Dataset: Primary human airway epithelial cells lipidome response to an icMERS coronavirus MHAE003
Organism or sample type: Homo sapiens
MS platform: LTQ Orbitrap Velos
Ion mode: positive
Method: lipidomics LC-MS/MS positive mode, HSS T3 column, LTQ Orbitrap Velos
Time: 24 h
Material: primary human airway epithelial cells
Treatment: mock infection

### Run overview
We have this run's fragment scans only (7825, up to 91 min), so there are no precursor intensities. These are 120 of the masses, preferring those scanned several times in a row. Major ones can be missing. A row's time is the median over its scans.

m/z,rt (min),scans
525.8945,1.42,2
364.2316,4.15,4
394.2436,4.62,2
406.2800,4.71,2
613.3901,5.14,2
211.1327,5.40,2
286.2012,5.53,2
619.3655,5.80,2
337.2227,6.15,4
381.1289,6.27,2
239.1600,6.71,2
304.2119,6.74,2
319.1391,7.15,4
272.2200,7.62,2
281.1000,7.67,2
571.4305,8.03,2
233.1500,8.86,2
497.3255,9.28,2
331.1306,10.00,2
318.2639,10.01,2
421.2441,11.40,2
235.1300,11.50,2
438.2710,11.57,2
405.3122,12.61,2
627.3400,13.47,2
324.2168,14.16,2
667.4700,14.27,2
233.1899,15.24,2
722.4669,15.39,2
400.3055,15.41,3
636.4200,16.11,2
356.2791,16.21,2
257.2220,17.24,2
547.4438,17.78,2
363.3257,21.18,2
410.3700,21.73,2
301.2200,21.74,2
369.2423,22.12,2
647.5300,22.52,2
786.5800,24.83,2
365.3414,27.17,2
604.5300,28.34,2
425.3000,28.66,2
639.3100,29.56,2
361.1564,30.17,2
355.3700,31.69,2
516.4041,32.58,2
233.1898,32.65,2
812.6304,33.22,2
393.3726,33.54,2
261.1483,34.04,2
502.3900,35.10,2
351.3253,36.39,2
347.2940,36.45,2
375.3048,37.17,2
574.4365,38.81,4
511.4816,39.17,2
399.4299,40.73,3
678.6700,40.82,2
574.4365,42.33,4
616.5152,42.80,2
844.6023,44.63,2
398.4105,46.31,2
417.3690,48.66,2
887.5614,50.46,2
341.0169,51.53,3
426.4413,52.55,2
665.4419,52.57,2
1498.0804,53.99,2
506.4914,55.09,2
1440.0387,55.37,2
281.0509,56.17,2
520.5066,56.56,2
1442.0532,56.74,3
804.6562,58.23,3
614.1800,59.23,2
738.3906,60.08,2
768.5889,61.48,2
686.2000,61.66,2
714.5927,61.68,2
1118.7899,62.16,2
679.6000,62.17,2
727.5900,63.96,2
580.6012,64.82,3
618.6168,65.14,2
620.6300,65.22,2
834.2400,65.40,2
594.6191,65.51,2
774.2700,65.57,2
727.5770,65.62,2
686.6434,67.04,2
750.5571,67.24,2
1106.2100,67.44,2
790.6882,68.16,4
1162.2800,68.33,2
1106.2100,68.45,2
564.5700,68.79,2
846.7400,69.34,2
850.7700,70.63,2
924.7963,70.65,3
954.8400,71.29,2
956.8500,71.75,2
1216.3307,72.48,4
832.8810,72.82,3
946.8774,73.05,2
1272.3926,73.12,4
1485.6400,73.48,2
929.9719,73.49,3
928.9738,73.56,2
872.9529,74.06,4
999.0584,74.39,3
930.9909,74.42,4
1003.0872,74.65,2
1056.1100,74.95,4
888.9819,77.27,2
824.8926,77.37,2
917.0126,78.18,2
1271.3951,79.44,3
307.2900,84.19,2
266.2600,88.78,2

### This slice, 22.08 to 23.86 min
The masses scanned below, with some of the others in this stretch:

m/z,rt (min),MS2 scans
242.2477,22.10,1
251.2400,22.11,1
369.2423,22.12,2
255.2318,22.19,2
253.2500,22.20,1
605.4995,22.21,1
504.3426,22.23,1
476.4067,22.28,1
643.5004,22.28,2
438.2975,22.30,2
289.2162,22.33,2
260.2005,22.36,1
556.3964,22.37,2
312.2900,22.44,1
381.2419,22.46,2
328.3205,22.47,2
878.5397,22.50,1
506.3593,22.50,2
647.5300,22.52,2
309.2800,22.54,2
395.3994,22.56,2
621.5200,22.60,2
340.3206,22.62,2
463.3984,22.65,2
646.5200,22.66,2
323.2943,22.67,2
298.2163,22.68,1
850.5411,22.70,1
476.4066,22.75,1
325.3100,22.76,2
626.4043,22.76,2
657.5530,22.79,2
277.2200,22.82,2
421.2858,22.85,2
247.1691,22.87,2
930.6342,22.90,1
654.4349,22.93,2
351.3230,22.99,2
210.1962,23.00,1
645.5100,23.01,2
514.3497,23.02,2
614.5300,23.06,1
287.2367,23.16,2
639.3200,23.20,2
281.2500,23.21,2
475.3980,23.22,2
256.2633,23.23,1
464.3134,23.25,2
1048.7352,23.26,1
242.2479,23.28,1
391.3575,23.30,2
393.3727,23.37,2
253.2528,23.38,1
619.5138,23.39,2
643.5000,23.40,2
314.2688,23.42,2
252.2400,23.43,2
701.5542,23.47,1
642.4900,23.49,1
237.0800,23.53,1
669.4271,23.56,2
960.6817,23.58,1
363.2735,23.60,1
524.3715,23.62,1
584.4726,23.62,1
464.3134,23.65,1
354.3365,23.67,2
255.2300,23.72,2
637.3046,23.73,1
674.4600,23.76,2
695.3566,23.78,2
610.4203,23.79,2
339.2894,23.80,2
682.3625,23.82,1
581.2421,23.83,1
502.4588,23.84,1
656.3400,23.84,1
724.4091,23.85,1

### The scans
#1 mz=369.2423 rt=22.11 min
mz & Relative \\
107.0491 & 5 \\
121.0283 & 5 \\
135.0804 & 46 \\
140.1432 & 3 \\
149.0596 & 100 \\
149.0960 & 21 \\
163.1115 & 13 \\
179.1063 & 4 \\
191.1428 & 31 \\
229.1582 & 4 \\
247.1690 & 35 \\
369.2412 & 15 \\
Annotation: The ion is C24H33O3+.
Peaks:
369.2412 = C24H33O3+ (precursor)
247.1690 = C16H23O2+
229.1582 = C16H21O+
191.1428 = C13H19O+
179.1063 = C11H15O2+
163.1115 = C11H15O+
149.0960 = C10H13O+
149.0596 = C9H9O2+
135.0804 = C9H11O+
121.0283 = C7H5O2+
107.0491 = C7H7O+

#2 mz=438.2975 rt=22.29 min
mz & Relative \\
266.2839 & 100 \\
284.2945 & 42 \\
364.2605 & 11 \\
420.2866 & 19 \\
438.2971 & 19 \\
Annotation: LPE O-16:1, C21H44NO6P, [M+H]+ (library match). Compound class: ether lysophosphatidylethanolamine.
Peaks:
438.2971 = C21H45NO6P+ (precursor)
420.2866 = C21H43NO5P+ (H2O lost)
364.2605 = C18H39NO4P+ (C3H6O2 lost)
284.2945 = C18H38NO+
266.2839 = C18H36N+

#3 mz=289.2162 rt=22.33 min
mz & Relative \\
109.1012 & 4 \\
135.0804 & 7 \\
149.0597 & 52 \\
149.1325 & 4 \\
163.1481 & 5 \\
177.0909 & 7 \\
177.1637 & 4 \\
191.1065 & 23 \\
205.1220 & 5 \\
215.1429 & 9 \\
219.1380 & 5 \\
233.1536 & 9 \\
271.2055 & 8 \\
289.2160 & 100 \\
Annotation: The ion is C19H29O2+.
Peaks:
289.2160 = C19H29O2+ (precursor)
271.2055 = C19H27O+ (H2O lost)
233.1536 = C15H21O2+ (C4H8 lost)
219.1380 = C14H19O2+ (C5H10 lost)
215.1429 = C15H19O+ (C4H10O lost)
205.1220 = C13H17O2+ (C6H12 lost)
191.1065 = C12H15O2+ (C7H14 lost)
177.1637 = C13H21+
177.0909 = C11H13O2+
163.1481 = C12H19+
149.1325 = C11H17+
149.0597 = C9H9O2+
135.0804 = C9H11O+
109.1012 = C8H13+

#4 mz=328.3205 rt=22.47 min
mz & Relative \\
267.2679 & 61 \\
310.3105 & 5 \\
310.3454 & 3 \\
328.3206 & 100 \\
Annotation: The ion is C20H42NO2+.
Peaks:
328.3206 = C20H42NO2+ (precursor)
310.3105 = C20H40NO+ (H2O lost)
267.2679 = C18H35O+ (C2H7NO lost)

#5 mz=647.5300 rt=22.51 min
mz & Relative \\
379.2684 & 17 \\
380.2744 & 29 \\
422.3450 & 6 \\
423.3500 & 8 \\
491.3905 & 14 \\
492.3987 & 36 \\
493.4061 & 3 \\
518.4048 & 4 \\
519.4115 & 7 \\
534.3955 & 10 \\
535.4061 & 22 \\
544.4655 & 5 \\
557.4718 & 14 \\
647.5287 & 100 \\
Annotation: Not annotated.

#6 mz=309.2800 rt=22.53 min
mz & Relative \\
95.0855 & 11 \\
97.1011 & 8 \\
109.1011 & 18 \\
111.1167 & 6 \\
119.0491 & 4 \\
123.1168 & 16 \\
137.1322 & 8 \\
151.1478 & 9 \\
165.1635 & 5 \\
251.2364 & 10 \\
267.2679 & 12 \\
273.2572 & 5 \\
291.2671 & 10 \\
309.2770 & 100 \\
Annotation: The ion is C20H37O2+.
Peaks:
309.2770 = C20H37O2+ (precursor)
291.2671 = C20H35O+ (H2O lost)
273.2572 = C20H33+ (2 H2O lost)
267.2679 = C18H35O+ (C2H2O lost)
251.2364 = C17H31O+ (C3H6O lost)
165.1635 = C12H21+
151.1478 = C11H19+
137.1322 = C10H17+
123.1168 = C9H15+
111.1167 = C8H15+
109.1011 = C8H13+
97.1011 = C7H13+
95.0855 = C7H11+

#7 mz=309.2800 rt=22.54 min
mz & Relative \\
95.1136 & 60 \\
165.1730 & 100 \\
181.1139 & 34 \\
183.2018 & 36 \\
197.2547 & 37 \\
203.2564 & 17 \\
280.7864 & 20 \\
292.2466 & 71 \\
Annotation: Tentative composition C20H37O2+. This scan alone may not settle the call. Some main peaks are unassigned, so the spectrum may be mixed.

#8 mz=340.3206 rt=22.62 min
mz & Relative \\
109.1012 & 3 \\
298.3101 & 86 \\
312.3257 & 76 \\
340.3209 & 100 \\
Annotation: The ion is C21H42NO2+.
Peaks:
340.3209 = C21H42NO2+ (precursor)
312.3257 = C20H42NO+ (CO lost)
298.3101 = C19H40NO+ (C2H2O lost)
Possible structures for C21H41NO2 [M+H]+ (probability):
N-acetyl-N-methyloctadecanamide, CCCCCCCCCCCCCCCCCC(=O)N(C)C(C)=O, p=10%
not listed, p=90%

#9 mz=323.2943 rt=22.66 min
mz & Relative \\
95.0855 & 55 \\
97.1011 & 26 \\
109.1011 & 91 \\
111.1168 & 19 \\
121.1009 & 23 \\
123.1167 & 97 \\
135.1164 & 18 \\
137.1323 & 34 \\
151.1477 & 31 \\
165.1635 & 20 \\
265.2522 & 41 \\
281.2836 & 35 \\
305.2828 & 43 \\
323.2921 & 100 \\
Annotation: The ion is C21H39O2+.
Peaks:
323.2921 = C21H39O2+ (precursor)
305.2828 = C21H37O+ (H2O lost)
281.2836 = C19H37O+ (C2H2O lost)
265.2522 = C18H33O+ (C3H6O lost)
165.1635 = C12H21+
151.1477 = C11H19+
137.1323 = C10H17+
135.1164 = C10H15+
123.1167 = C9H15+
121.1009 = C9H13+
111.1168 = C8H15+
109.1011 = C8H13+
97.1011 = C7H13+
95.0855 = C7H11+

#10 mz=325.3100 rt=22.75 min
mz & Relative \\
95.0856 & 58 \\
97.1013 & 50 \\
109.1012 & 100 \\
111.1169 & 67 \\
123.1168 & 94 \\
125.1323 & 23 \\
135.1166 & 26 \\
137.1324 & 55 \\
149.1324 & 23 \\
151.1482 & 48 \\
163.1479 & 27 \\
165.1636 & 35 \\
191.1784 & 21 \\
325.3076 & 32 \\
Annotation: Ion C21H41O2+, likely [M+H]+ of C21H40O2; structure open.
Peaks:
325.3076 = C21H41O2+ (precursor)
165.1636 = C12H21+
163.1479 = C12H19+
151.1482 = C11H19+
149.1324 = C11H17+
137.1324 = C10H17+
135.1166 = C10H15+
125.1323 = C9H17+
123.1168 = C9H15+
111.1169 = C8H15+
109.1012 = C8H13+
97.1013 = C7H13+
95.0856 = C7H11+

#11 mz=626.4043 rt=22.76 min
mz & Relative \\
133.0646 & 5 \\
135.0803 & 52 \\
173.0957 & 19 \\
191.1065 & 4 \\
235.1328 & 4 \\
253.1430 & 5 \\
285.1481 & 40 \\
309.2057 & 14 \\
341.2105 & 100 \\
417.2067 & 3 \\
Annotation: Ion C37H56NO7+, likely [M+NH4]+ of C37H52O7; structure open. Class: Benzene and substituted derivatives.
Peaks:
341.2105 = C22H29O3+
309.2057 = C18H29O4+
285.1481 = C18H21O3+
253.1430 = C14H21O4+
173.0957 = C12H13O+
135.0803 = C9H11O+
133.0646 = C9H9O+

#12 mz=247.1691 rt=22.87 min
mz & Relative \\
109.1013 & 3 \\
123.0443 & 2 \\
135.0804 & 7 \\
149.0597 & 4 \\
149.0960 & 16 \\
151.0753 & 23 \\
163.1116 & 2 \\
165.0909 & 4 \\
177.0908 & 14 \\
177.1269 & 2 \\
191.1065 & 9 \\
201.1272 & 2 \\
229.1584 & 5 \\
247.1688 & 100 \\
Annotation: The ion is C16H23O2+.
Peaks:
247.1688 = C16H23O2+ (precursor)
229.1584 = C16H21O+ (H2O lost)
201.1272 = C14H17O+ (C2H6O lost)
191.1065 = C12H15O2+ (C4H8 lost)
177.1269 = C12H17O+ (C4H6O lost)
177.0908 = C11H13O2+ (C5H10 lost)
165.0909 = C10H13O2+ (C6H10 lost)
163.1116 = C11H15O+ (C5H8O lost)
151.0753 = C9H11O2+ (C7H12 lost)
149.0960 = C10H13O+ (C6H10O lost)
149.0597 = C9H9O2+ (C7H14 lost)
135.0804 = C9H11O+
123.0443 = C7H7O2+
109.1013 = C8H13+

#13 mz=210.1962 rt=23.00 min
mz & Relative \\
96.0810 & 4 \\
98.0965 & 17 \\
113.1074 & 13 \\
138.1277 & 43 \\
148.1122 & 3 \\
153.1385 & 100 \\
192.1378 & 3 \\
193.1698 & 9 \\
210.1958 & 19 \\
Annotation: Ion C12H24N3+, likely [M+H]+ of C12H23N3; structure open.
Peaks:
210.1958 = C12H24N3+ (precursor)
193.1698 = C12H21N2+ (NH3 lost)
153.1385 = C9H17N2+ (C3H7N lost)
138.1277 = C9H16N+ (C3H8N2 lost)
113.1074 = C6H13N2+ (C6H11N lost)
98.0965 = C6H12N+

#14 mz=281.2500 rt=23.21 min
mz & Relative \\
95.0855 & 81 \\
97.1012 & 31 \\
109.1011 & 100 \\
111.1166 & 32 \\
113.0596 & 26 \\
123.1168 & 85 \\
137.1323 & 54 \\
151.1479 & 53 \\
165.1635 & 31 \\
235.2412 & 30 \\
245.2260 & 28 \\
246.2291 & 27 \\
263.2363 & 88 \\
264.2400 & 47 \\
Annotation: Unknown.

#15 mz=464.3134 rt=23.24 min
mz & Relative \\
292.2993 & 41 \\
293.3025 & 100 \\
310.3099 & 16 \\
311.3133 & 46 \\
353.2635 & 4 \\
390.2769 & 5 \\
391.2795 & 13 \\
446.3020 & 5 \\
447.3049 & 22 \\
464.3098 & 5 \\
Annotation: The ion is C23H47NO6P+.

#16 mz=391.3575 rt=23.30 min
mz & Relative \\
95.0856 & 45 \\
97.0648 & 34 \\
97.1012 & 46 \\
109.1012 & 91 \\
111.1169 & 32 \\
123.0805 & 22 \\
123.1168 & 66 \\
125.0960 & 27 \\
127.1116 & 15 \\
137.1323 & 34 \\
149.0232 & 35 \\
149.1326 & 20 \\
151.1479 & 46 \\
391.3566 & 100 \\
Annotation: Formula candidates: C26H47O2+, score 0.85. Assuming C26H47O2+: fragment formulas: 151.1479 C11H19+, 149.1326 C11H17+, 137.1323 C10H17+, 127.1116 C8H15O+, 125.0960 C8H13O+, 123.1168 C9H15+, 123.0805 C8H11O+, 111.1169 C8H15+, 109.1012 C8H13+, 97.1012 C7H13+, 97.0648 C6H9O+, 95.0856 C7H11+. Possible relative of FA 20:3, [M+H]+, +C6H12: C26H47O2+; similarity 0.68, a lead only.

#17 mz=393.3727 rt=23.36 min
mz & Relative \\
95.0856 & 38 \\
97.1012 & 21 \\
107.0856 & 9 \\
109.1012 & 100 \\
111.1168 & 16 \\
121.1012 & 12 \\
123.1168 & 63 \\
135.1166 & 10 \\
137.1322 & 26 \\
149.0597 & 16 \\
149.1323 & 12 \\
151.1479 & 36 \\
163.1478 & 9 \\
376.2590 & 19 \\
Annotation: Tentative composition C26H49O2+.
Peaks:
163.1478 = C12H19+
151.1479 = C11H19+
149.1323 = C11H17+
137.1322 = C10H17+
135.1166 = C10H15+
123.1168 = C9H15+
121.1012 = C9H13+
111.1168 = C8H15+
109.1012 = C8H13+
107.0856 = C8H11+
97.1012 = C7H13+
95.0856 = C7H11+

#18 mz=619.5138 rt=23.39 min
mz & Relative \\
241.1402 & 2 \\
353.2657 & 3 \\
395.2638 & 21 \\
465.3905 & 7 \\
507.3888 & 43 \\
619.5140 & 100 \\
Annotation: Likely inorganic or metal-containing ion. This scan alone may not settle the call.

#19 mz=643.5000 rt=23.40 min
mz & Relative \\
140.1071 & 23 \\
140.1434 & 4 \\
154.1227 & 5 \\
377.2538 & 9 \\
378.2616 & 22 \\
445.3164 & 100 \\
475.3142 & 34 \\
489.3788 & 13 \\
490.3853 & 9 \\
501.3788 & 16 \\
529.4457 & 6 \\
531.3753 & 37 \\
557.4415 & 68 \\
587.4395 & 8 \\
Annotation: Likely inorganic or metal-containing ion. This scan alone may not settle the call.

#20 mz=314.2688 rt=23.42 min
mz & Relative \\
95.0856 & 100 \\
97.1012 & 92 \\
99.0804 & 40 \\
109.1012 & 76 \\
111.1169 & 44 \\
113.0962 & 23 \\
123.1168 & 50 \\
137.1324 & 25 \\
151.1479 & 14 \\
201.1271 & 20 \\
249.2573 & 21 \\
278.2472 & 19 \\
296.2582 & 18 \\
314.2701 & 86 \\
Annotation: Ion C18H36NO3+, likely [M+H]+ of C18H35NO3; structure open.
Peaks:
314.2701 = C18H36NO3+ (precursor)
296.2582 = C18H34NO2+ (H2O lost)
278.2472 = C18H32NO+ (2 H2O lost)
151.1479 = C11H19+
137.1324 = C10H17+
123.1168 = C9H15+
113.0962 = C7H13O+
111.1169 = C8H15+
109.1012 = C8H13+
99.0804 = C6H11O+
97.1012 = C7H13+
95.0856 = C7H11+

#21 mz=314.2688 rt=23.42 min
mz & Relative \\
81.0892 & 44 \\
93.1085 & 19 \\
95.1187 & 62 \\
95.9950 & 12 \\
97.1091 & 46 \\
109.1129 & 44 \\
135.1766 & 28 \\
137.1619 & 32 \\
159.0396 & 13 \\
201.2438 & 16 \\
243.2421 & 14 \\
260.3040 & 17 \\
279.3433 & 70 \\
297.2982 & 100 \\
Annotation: Tentative composition C18H36NO3+. Some main peaks are unassigned, so the spectrum may be mixed.

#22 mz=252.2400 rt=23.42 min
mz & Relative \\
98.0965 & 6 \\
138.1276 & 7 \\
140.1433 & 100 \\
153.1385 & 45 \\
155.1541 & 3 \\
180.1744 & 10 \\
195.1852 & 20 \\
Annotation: Unassigned.

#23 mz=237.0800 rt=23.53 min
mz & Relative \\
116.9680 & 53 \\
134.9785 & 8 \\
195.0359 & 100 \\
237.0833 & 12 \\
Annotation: Likely inorganic or metal-containing ion.

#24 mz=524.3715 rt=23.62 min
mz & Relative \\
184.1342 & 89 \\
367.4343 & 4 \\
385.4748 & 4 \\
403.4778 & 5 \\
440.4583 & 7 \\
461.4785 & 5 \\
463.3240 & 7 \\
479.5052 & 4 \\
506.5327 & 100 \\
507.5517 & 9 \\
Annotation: Tentative composition C26H55NO7P+. This scan alone may not settle the call.

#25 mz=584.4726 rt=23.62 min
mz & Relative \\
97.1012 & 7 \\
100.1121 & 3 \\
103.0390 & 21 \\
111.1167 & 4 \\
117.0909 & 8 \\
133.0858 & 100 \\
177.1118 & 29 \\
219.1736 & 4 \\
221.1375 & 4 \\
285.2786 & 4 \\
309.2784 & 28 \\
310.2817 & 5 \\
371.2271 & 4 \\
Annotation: Ion C30H66NO9+, likely [M+NH4]+ of C30H62O9; structure open.
Peaks:
309.2784 = C20H37O2+
285.2786 = C18H37O2+
177.1118 = C8H17O4+
133.0858 = C6H13O3+
117.0909 = C6H13O2+
111.1167 = C8H15+
103.0390 = C4H7O3+
97.1012 = C7H13+
Possible structures for C30H62O9 [M+NH4]+ (probability):
CCCCCCCCCCCCCCOCCOCCOCCOCCOCCOCCOCCOCCO, p=58%
not listed, p=42%

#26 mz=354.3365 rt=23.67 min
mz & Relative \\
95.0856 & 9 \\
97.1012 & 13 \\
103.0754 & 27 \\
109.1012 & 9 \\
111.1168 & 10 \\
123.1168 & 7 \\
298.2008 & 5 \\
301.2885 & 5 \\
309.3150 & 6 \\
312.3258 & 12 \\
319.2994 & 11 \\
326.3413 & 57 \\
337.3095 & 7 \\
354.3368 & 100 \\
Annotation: Ion C22H44NO2+, likely [M+H]+ of C22H43NO2; structure open.
Peaks:
354.3368 = C22H44NO2+ (precursor)
337.3095 = C22H41O2+ (NH3 lost)
326.3413 = C21H44NO+ (CO lost)
319.2994 = C22H39O+ (H2O + NH3 lost)
312.3258 = C20H42NO+ (C2H2O lost)
309.3150 = C21H41O+ (CH3NO lost)
301.2885 = C22H37+ (2 H2O + NH3 lost)
123.1168 = C9H15+
111.1168 = C8H15+
109.1012 = C8H13+
103.0754 = C5H11O2+
97.1012 = C7H13+
95.0856 = C7H11+

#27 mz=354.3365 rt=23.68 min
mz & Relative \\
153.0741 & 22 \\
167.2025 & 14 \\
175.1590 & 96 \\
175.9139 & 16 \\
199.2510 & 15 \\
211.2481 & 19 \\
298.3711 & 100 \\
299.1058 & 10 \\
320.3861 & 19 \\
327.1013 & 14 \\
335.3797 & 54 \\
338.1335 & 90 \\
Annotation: Tentative composition C22H44NO2+. This scan alone may not settle the call. Some main peaks are unassigned, so the spectrum may be mixed.

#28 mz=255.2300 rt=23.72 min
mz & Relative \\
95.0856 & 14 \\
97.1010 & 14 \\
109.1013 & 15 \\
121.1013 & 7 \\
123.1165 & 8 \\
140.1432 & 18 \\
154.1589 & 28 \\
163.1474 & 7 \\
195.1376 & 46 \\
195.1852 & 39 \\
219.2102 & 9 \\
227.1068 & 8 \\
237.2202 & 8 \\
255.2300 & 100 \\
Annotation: Ion C16H31O2+, likely [M+H]+ of C16H30O2; structure open.

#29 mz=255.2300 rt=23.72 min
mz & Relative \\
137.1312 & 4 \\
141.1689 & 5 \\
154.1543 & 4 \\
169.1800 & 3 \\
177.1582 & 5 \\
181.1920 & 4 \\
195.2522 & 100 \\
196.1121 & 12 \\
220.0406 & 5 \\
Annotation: Tentative composition C16H31O2+. This scan alone may not settle the call. Some main peaks are unassigned, so the spectrum may be mixed.

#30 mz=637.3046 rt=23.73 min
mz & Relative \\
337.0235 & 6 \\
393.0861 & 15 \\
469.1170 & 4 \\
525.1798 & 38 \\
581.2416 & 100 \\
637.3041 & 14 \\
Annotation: Tentative composition C33H51O8P2+. This ion alone may not settle the call.
Peaks:
637.3041 = C33H51O8P2+ (precursor)
581.2416 = C29H43O8P2+ (C4H8 lost)
525.1798 = C25H35O8P2+
469.1170 = C21H27O8P2+
393.0861 = C15H23O8P2+

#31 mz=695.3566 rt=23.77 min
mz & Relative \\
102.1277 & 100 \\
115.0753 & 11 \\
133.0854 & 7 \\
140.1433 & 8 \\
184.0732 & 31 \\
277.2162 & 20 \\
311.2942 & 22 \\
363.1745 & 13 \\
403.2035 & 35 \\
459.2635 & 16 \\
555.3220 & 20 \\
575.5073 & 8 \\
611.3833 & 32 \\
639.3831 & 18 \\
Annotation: Fragments with one fitting formula: 140.1433 C9H18N+, 102.1277 C6H16N+.

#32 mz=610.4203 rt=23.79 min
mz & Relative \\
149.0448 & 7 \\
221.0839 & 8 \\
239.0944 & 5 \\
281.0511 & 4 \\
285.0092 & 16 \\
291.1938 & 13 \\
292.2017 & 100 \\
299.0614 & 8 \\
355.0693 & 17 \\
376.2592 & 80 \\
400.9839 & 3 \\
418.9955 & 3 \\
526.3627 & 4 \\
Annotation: Formula candidates: C34H61NO6P+, score 0.31.

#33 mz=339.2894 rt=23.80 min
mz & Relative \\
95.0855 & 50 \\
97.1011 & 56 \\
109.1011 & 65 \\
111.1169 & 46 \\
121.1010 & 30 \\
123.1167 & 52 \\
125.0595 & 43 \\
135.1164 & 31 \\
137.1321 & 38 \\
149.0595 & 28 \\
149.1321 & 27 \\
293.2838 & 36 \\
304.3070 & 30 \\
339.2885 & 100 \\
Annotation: The ion is C21H39O3+.
Peaks:
339.2885 = C21H39O3+ (precursor)
293.2838 = C20H37O+ (CH2O2 lost)
149.1321 = C11H17+
137.1321 = C10H17+
135.1164 = C10H15+
125.0595 = C7H9O2+
123.1167 = C9H15+
121.1010 = C9H13+
111.1169 = C8H15+
109.1011 = C8H13+
97.1011 = C7H13+
95.0855 = C7H11+

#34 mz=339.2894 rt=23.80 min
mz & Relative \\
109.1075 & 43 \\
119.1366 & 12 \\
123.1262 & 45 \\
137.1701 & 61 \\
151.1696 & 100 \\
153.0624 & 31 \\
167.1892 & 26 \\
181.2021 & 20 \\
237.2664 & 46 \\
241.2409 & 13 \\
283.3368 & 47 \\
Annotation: The ion is C21H39O3+. This scan alone may not settle the call. Some main peaks are unassigned, so the spectrum may be mixed.

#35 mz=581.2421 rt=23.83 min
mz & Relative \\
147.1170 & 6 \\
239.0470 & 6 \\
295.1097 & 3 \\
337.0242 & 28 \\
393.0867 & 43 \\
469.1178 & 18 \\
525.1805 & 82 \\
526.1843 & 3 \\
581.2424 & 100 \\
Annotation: Neutral losses: C4H8 to 525.1805. Fragments with one fitting formula: 147.1170 C11H15+.

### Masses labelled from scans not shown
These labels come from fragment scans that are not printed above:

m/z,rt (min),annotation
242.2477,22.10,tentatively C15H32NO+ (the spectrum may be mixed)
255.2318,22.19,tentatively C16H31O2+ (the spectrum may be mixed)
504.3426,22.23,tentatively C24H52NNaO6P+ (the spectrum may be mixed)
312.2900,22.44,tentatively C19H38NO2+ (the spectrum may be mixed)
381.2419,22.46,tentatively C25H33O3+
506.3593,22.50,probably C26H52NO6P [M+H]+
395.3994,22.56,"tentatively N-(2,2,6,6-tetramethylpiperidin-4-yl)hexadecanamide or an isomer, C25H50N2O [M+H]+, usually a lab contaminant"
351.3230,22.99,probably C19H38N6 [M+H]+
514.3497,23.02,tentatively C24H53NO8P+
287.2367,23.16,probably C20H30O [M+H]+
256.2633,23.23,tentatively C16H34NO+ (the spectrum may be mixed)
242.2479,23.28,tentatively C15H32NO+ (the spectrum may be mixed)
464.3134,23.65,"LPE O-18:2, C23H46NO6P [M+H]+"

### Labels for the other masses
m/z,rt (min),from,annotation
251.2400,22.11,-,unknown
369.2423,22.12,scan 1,C24H33O3+
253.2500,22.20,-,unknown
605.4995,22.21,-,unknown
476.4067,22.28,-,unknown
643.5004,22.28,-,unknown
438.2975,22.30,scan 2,"putatively LPE O-16:1, C21H44NO6P [M+H]+"
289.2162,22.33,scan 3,C19H29O2+
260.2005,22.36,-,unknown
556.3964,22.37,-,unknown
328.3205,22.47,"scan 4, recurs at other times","C20H42NO2+ (perhaps background, or a peak's tail)"
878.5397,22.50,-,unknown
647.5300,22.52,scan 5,unknown
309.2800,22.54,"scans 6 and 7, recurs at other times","C20H37O2+ (perhaps background, or a peak's tail)"
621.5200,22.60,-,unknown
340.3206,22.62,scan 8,C21H42NO2+
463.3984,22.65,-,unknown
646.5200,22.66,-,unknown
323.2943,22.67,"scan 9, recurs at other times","C21H39O2+ (perhaps background, or a peak's tail)"
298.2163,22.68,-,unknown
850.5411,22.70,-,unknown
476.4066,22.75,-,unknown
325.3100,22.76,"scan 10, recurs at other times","probably C21H40O2 [M+H]+ (perhaps background, or a peak's tail)"
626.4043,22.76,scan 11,probably C37H52O7 [M+NH4]+
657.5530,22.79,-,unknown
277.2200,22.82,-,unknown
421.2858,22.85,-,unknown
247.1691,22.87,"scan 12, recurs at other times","C16H23O2+ (perhaps background, or a peak's tail)"
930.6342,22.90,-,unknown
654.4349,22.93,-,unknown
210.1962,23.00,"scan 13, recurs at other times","probably C12H23N3 [M+H]+ (perhaps background, or a peak's tail)"
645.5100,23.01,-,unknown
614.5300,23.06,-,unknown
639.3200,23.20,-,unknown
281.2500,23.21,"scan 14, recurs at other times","unknown (perhaps background, or a peak's tail)"
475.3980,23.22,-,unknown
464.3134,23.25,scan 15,probably C23H47NO6P+
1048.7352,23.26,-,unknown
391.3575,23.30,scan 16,unknown
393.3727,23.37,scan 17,tentatively C26H49O2+
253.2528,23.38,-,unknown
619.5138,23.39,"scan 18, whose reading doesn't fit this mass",unknown
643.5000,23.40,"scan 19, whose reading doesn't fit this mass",unknown
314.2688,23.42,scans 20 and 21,probably C18H35NO3 [M+H]+
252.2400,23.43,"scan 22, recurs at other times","unknown (perhaps background, or a peak's tail)"
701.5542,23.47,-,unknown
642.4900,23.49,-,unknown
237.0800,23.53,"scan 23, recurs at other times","probably an inorganic or metal-containing ion (perhaps background, or a peak's tail)"
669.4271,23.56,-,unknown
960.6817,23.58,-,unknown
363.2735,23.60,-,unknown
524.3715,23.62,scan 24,tentatively C26H55NO7P+
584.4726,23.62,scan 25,probably C30H62O9 [M+NH4]+
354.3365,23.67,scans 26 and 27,probably C22H43NO2 [M+H]+
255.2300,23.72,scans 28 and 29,probably C16H30O2 [M+H]+
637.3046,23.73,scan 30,tentatively C33H51O8P2+
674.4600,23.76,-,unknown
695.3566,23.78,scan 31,unknown
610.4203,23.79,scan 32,unknown
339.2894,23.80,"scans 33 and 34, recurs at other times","C21H39O3+ (perhaps background, or a peak's tail)"
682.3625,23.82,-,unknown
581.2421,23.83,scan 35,unknown
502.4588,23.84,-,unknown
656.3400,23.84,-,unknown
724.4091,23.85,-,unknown